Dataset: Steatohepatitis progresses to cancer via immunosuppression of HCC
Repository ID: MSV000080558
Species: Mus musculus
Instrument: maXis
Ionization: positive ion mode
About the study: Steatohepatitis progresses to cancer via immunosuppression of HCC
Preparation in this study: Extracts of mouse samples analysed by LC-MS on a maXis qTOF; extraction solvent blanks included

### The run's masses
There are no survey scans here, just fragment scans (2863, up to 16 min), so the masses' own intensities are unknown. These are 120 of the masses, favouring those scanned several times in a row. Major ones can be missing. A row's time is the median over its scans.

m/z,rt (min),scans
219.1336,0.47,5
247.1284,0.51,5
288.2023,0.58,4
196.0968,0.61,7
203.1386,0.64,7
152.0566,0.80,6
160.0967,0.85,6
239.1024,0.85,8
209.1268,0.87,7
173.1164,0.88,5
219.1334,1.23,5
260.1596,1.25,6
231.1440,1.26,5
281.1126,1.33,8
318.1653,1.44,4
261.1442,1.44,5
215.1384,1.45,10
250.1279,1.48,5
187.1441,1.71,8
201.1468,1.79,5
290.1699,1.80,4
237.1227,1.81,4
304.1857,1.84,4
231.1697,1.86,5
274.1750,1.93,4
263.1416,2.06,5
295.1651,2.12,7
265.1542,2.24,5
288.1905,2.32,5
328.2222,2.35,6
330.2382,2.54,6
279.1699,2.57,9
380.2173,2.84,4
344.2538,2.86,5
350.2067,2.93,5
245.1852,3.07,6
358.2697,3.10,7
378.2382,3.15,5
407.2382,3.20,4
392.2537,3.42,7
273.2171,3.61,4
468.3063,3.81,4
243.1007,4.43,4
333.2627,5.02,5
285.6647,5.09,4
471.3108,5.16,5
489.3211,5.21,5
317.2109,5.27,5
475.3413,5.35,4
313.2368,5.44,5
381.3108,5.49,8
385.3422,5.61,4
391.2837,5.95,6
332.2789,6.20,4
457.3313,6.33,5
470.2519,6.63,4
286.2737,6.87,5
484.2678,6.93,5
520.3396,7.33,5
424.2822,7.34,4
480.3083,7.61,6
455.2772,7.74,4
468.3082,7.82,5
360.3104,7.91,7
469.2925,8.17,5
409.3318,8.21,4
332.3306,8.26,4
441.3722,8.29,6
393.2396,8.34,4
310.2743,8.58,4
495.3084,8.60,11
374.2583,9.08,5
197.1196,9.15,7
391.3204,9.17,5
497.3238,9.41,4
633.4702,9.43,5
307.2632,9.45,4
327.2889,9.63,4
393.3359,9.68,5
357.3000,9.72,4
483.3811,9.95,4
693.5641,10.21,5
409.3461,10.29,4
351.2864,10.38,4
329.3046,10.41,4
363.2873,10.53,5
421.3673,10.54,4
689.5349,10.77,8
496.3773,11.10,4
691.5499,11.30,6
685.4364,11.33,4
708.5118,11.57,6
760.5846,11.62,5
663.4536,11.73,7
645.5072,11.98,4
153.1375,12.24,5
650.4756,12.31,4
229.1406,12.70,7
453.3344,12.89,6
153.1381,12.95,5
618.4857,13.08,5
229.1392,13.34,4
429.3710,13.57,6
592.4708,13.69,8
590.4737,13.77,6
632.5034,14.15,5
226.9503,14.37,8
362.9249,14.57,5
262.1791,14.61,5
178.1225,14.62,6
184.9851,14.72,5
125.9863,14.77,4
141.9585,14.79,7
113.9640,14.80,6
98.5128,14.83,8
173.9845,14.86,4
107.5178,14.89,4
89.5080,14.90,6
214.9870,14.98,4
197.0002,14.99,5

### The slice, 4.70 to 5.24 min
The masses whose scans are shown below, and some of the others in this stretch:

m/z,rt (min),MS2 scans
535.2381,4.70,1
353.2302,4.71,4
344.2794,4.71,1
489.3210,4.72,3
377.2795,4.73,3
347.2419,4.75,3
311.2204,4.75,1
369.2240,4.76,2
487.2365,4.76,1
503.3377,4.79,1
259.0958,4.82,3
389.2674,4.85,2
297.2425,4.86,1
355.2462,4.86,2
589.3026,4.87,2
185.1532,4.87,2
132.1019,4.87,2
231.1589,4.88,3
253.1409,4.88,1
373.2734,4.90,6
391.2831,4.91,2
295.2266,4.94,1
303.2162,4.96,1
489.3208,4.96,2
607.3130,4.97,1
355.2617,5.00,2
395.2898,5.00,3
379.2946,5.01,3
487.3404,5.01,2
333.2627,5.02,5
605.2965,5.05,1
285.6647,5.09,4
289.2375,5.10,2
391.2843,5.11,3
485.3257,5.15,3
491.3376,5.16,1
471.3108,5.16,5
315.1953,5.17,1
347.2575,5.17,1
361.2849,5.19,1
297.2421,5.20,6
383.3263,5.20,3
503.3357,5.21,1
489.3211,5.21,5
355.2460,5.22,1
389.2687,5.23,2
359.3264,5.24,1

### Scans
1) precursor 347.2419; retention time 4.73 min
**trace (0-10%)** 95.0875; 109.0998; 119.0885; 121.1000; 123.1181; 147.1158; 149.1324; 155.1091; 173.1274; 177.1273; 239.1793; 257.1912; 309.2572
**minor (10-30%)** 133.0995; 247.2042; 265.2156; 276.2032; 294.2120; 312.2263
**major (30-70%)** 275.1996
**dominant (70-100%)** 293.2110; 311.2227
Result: C18H35O6+; most likely C18H34O6 as [M+H]+. No structure assigned. A better scan would help confirm this.
Chance of each structure for C18H34O6 [M+H]+: 0.27 Phloionic acid, O=C(O)CCCCCCCC(O)C(O)CCCCCCCC(=O)O; 0.73 other
Peak formulas, by exact mass: 121.1000: C9H13+; 147.1158: C11H15+; 149.1324: C11H17+; 177.1273: C12H17O+; 247.2042: C17H27O+; 265.2156: C17H29O2+; 275.1996: C18H27O2+; 293.2110: C18H29O3+

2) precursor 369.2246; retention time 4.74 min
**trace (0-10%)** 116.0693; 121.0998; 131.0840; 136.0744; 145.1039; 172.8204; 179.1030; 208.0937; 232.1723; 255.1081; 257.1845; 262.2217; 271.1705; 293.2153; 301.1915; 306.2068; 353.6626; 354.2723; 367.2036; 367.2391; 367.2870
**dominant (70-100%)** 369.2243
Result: Comes out with scan 1, and the two masses fit one molecule, C18H34O6, as [M+H]+ there and [M+Na]+ here. The ion is then C18H34NaO6+.

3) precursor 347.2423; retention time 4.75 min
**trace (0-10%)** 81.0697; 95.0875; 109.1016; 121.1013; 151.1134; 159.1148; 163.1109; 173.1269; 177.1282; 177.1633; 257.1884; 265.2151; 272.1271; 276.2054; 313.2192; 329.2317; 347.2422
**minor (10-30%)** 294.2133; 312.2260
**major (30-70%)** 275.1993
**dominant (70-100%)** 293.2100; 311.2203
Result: C18H35O6+; most likely C18H34O6 as [M+H]+. No structure assigned. A better scan would help confirm this.
Chance of each structure for C18H34O6 [M+H]+: 0.27 Phloionic acid, O=C(O)CCCCCCCC(O)C(O)CCCCCCCC(=O)O; 0.73 other
Peak formulas, by exact mass: 81.0697: C6H9+; 121.1013: C9H13+; 257.1884: C18H25O+; 265.2151: C17H29O2+; 275.1993: C18H27O2+; 293.2100: C18H29O3+; 311.2203: C18H31O4+; 329.2317: C18H33O5+; 347.2422: precursor

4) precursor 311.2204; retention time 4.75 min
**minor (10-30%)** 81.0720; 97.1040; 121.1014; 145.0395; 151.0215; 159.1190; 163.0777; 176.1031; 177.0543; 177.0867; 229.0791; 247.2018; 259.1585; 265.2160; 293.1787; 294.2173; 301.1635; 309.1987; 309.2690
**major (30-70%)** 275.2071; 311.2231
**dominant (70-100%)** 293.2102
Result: Neutral losses: H2O to 293.2102, CH2O2 to 265.2160. Low-mass fragments fit 121.1014 C9H13+. No confident formula. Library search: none.

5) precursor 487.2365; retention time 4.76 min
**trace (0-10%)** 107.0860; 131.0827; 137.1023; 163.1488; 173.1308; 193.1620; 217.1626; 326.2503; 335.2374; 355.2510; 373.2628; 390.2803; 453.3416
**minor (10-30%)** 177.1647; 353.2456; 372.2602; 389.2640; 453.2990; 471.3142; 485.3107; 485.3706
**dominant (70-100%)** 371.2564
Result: Best ion formula, uncertain: C24H39O8S+. A better scan would help confirm this. Much of the strong signal is not assigned to this ion.

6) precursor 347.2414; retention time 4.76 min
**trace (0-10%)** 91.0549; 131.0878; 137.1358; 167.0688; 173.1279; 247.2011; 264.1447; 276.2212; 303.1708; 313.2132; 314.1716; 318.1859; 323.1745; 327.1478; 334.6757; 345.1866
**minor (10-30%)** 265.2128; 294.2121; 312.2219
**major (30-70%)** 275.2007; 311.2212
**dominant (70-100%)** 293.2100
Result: C18H35O6+; most likely C18H34O6 as [M+H]+. No structure assigned.
Chance of each structure for C18H34O6 [M+H]+: 0.40 Phloionic acid, O=C(O)CCCCCCCC(O)C(O)CCCCCCCC(=O)O; 0.03 13-(2,3-dihydroxycyclopentyl)-6,7-dihydroxytridecanoic acid, O=C(O)CCCCC(O)C(O)CCCCCCC1CCC(O)C1O; 0.03 CCCCCC(O)C(O)C1OC1C(O)CCCCCCCC(=O)O; 0.54 other
Peak formulas, by exact mass: 91.0549: C7H7+; 275.2007: C18H27O2+; 293.2100: C18H29O3+; 311.2212: C18H31O4+

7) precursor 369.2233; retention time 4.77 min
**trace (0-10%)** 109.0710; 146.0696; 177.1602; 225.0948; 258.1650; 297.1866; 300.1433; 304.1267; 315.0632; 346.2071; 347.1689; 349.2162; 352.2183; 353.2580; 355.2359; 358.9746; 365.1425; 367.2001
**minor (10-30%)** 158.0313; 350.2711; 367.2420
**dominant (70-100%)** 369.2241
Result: Elutes with scan 1, and the two masses fit one molecule, C18H34O6, as [M+H]+ there and [M+Na]+ here. So this ion is probably C18H34NaO6+.

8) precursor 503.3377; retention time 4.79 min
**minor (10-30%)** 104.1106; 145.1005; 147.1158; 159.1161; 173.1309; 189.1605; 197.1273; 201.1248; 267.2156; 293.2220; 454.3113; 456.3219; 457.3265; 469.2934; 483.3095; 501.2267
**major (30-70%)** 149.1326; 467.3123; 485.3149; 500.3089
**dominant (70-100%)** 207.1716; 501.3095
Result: The ion is C30H47O6+. A better scan would help confirm this. Much of the strong signal is not assigned to this ion.

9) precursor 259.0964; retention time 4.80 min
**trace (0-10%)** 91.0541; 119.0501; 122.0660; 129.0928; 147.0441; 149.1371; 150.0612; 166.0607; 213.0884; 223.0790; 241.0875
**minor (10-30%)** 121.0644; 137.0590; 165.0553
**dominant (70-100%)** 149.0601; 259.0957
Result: C15H15O4+; most likely C15H14O4 as [M+H]+. No structure assigned. A better scan would help confirm this.
Peak formulas, by exact mass: 121.0644: C8H9O+; 137.0590: C8H9O2+; 149.0601: C9H9O2+; 259.0957: precursor

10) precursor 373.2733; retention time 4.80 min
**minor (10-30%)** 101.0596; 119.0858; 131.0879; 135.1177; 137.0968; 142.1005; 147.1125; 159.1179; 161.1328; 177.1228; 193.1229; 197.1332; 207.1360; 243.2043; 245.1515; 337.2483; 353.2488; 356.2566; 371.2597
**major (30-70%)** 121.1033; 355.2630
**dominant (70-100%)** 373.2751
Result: The ion is C24H37O3+.

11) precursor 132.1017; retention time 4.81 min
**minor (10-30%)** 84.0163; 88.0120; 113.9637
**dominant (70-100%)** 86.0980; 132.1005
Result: The ion is C6H14NO2+.

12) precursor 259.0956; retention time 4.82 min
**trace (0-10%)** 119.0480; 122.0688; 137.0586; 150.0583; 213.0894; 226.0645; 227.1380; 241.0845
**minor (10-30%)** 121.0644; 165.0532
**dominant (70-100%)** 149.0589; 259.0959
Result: C15H15O4+; most likely C15H14O4 as [M+H]+. No structure assigned. A better scan would help confirm this.
Peak formulas, by exact mass: 121.0644: C8H9O+; 149.0589: C9H9O2+; 241.0845: C15H13O3+; 259.0959: precursor

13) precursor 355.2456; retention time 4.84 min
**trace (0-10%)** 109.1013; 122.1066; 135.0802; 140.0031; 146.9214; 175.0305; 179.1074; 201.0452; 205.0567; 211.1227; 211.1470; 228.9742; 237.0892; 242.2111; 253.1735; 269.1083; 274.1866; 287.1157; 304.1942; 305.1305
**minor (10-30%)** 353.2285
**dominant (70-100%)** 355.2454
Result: Low-mass fragments fit 135.0802 C9H11O+, 109.1013 C8H13+. No confident formula. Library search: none.

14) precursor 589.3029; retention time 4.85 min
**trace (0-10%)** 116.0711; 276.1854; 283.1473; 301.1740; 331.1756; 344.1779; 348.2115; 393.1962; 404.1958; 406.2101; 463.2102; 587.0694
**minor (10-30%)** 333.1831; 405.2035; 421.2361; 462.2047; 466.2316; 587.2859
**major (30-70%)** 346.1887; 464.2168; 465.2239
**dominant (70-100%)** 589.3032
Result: C33H41N4O6+; most likely C33H40N4O6 as [M+H]+. No structure assigned. Likely class: Tetrapyrroles and derivatives.
Chance of each structure for C33H40N4O6 [M+H]+: 0.11 CC=C1C(=Cc2[nH]c(C=C3N=C(CC4NC(=O)C(CC)=C4C)C(C)=C3CCC(=O)O)c(CCC(=O)O)c2C)NC(=O)C1C (in silico); 0.89 other
Peak formulas, by exact mass: 116.0711: C5H10NO2+; 283.1473: C22H19+; 301.1740: C14H25N2O5+; 331.1756: C17H23N4O3+; 344.1779: C24H24O2+•; 346.1887: C19H26N2O4+•; 348.2115: C15H30N3O6+; 393.1962: C27H25N2O+; 404.1958: C24H26N3O3+; 406.2101: C24H28N3O3+; 462.2047: C31H28NO3+; 463.2102: C28H31O6+; 464.2168: C26H30N3O5+; 465.2239: C26H31N3O5+•; 466.2316: C26H32N3O5+; 589.3032: precursor

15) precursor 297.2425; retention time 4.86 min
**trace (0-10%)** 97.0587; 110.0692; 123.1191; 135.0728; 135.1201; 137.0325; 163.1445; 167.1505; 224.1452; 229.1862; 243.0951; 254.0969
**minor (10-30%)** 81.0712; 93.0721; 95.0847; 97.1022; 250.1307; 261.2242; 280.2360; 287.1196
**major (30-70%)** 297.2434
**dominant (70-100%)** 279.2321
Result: The ion is C18H33O3+.
Peak formulas, by exact mass: 95.0847: C7H11+; 279.2321: C18H31O2+; 297.2434: precursor

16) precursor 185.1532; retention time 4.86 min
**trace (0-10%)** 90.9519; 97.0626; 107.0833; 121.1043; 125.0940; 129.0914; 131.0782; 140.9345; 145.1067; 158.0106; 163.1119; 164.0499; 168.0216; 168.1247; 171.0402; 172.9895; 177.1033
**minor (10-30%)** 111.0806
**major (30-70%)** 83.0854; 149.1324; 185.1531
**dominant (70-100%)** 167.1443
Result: The ion is C11H21O2+. Likely class: Lactones.
Peak formulas, by exact mass: 83.0854: C6H11+; 111.0806: C7H11O+; 129.0914: C7H13O2+; 149.1324: C11H17+; 185.1531: precursor

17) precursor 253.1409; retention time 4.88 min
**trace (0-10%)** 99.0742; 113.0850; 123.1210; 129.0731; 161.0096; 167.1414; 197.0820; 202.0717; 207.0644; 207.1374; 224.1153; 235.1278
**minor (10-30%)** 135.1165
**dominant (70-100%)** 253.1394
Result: The ion is C12H22NaO4+. Another ion of the same compound would help confirm this.

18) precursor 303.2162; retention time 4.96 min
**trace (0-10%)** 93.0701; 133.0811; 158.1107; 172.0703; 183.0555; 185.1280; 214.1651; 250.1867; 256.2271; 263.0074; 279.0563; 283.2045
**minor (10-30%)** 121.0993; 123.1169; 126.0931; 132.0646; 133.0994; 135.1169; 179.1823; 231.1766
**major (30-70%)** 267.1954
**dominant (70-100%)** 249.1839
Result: The ion is C16H31O5+.
Peak formulas, by exact mass: 93.0701: C7H9+; 123.1169: C9H15+; 135.1169: C10H15+; 249.1839: C16H25O2+; 267.1954: C16H27O3+

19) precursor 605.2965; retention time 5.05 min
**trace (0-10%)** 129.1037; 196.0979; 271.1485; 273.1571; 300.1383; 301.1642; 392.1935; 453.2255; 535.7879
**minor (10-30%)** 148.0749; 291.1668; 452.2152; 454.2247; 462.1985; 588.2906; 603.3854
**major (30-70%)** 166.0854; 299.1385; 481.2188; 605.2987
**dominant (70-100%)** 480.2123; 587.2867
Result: C33H41N4O7+; most likely C33H40N4O7 as [M+H]+. No structure assigned. Likely class: Tetrapyrroles and derivatives.
Peak formulas, by exact mass: 148.0749: C9H10NO+; 166.0854: C9H12NO2+; 299.1385: C17H19N2O3+; 300.1383: C21H18NO+; 452.2152: C25H30N3O5+; 480.2123: C26H30N3O6+; 481.2188: C26H31N3O6+•; 587.2867: C33H39N4O6+; 605.2987: precursor

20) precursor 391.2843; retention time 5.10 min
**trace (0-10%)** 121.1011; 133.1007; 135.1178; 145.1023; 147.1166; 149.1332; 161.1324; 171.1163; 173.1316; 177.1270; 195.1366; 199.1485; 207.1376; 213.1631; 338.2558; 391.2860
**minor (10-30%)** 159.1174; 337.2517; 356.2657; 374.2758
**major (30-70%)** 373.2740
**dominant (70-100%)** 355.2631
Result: The ion is C24H39O4+.
Peak formulas, by exact mass: 121.1011: C9H13+; 133.1007: C10H13+; 147.1166: C11H15+; 149.1332: C11H17+; 159.1174: C12H15+; 161.1324: C12H17+; 171.1163: C13H15+; 173.1316: C13H17+; 177.1270: C12H17O+; 195.1366: C12H19O2+; 199.1485: C15H19+; 207.1376: C13H19O2+; 213.1631: C16H21+; 337.2517: C24H33O+; 355.2631: C24H35O2+; 373.2740: C24H37O3+; 391.2860: precursor

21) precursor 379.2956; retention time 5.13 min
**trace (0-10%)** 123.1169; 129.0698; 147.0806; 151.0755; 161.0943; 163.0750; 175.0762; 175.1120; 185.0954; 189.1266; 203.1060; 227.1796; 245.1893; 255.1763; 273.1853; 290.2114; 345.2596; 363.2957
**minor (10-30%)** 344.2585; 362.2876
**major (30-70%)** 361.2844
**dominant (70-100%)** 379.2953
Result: C22H39N2O3+; most likely C22H38N2O3 as [M+H]+. No structure assigned.
Peak formulas, by exact mass: 123.1169: C9H15+; 147.0806: C10H11O+; 151.0755: C9H11O2+; 163.0750: C10H11O2+; 245.1893: C17H25O+; 290.2114: C18H28NO2+; 344.2585: C22H34NO2+; 361.2844: C22H37N2O2+; 379.2953: precursor

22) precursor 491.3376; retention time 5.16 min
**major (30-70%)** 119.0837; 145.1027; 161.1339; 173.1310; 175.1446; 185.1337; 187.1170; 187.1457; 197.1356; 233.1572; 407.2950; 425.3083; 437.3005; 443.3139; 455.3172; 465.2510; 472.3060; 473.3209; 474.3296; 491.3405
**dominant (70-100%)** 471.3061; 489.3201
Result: Neutral losses: 2 H2O to 455.3172. No confident formula. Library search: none.

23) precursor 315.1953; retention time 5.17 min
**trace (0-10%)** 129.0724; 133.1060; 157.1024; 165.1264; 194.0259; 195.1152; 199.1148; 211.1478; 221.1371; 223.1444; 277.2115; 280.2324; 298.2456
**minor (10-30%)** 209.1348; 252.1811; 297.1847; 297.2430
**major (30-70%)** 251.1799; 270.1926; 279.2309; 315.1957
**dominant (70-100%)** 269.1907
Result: The ion is C20H27O3+.
Peak formulas, by exact mass: 165.1264: C11H17O+; 211.1478: C16H19+; 251.1799: C19H23+; 269.1907: C19H25O+; 297.1847: C20H25O2+; 315.1957: precursor

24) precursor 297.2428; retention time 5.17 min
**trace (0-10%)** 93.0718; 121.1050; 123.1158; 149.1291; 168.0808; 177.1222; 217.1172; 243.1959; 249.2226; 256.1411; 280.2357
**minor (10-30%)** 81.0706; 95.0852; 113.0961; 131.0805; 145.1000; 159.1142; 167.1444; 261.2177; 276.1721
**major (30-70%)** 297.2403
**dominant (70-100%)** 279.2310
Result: The ion is C18H33O3+.
Peak formulas, by exact mass: 81.0706: C6H9+; 95.0852: C7H11+; 113.0961: C7H13O+; 123.1158: C9H15+; 145.1000: C11H13+; 243.1959: C14H27O3+; 279.2310: C18H31O2+; 297.2403: precursor

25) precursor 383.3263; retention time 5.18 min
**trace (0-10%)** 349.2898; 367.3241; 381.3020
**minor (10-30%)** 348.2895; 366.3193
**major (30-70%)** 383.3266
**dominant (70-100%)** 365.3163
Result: C22H43N2O3+; most likely C22H42N2O3 as [M+H]+. No structure assigned.
Peak formulas, by exact mass: 348.2895: C22H38NO2+; 365.3163: C22H41N2O2+; 383.3266: precursor

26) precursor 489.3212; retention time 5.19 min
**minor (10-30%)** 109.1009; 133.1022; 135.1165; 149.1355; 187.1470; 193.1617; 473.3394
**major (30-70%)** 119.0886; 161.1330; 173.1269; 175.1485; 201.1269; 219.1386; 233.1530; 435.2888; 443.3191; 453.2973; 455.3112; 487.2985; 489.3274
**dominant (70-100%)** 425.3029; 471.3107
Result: The ion is C29H45O6+.
Peak formulas, by exact mass: 109.1009: C8H13+; 135.1165: C10H15+; 161.1330: C12H17+; 175.1485: C13H19+; 187.1470: C14H19+; 201.1269: C14H17O+; 219.1386: C14H19O2+; 233.1530: C15H21O2+; 425.3029: C28H41O3+; 435.2888: C29H39O3+; 453.2973: C29H41O4+; 471.3107: C29H43O5+

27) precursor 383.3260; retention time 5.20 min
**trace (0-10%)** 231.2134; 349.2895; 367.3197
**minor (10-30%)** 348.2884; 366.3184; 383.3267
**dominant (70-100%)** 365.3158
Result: C22H43N2O3+; most likely C22H42N2O3 as [M+H]+. No structure assigned.
Peak formulas, by exact mass: 348.2884: C22H38NO2+; 365.3158: C22H41N2O2+; 383.3267: precursor

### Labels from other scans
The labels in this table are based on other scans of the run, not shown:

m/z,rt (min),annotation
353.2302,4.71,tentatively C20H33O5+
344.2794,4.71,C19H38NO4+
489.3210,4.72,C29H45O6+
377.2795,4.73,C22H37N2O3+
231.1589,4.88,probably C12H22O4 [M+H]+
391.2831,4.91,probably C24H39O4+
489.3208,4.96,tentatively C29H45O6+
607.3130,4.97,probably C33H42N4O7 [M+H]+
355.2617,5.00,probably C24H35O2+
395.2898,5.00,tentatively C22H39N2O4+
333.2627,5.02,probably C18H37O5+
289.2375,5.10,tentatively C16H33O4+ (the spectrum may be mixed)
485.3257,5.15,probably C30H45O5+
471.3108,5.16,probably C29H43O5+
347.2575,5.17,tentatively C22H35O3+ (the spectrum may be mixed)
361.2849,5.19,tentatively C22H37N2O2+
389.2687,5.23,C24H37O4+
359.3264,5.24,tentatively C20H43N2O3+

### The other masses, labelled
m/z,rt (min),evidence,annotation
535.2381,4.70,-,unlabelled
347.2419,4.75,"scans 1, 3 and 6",probably C18H34O6 [M+H]+
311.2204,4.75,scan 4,unlabelled
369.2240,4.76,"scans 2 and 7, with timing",probably [M+Na]+ of the molecule that gives 347.2419 (C18H34O6)
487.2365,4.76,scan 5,tentatively C24H39O8S+ (the spectrum may be mixed)
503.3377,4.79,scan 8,probably C30H47O6+ (the spectrum may be mixed)
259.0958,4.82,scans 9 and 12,probably C15H14O4 [M+H]+
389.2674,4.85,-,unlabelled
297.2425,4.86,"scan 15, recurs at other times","C18H33O3+ (perhaps background, or a peak's tail)"
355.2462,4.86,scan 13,unlabelled
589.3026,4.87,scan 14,probably C33H40N4O6 [M+H]+
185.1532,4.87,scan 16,C11H21O2+
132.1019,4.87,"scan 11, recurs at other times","probably C6H14NO2+ (perhaps background, or a peak's tail)"
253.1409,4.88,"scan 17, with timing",probably [M+Na]+ of the molecule that gives 231.1589 (C12H22O4)
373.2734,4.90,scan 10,probably C24H37O3+
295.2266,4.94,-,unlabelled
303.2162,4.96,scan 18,C16H31O5+
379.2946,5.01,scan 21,probably C22H38N2O3 [M+H]+
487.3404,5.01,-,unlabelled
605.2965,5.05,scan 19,probably C33H40N4O7 [M+H]+
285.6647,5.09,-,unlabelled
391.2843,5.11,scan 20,C24H39O4+
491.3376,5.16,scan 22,unlabelled
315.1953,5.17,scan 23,C20H27O3+
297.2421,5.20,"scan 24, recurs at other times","C18H33O3+ (perhaps background, or a peak's tail)"
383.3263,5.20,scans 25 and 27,probably C22H42N2O3 [M+H]+
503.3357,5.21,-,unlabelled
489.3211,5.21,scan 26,C29H45O6+
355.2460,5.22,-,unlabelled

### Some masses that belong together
- At 4.75 min, 2 masses probably come from one molecule, C18H34O6: 347.2419 [M+H]+ and 369.2240 [M+Na]+.
- At 4.88 min, 2 masses probably come from one molecule, C12H22O4: 231.1589 [M+H]+ and 253.1409 [M+Na]+.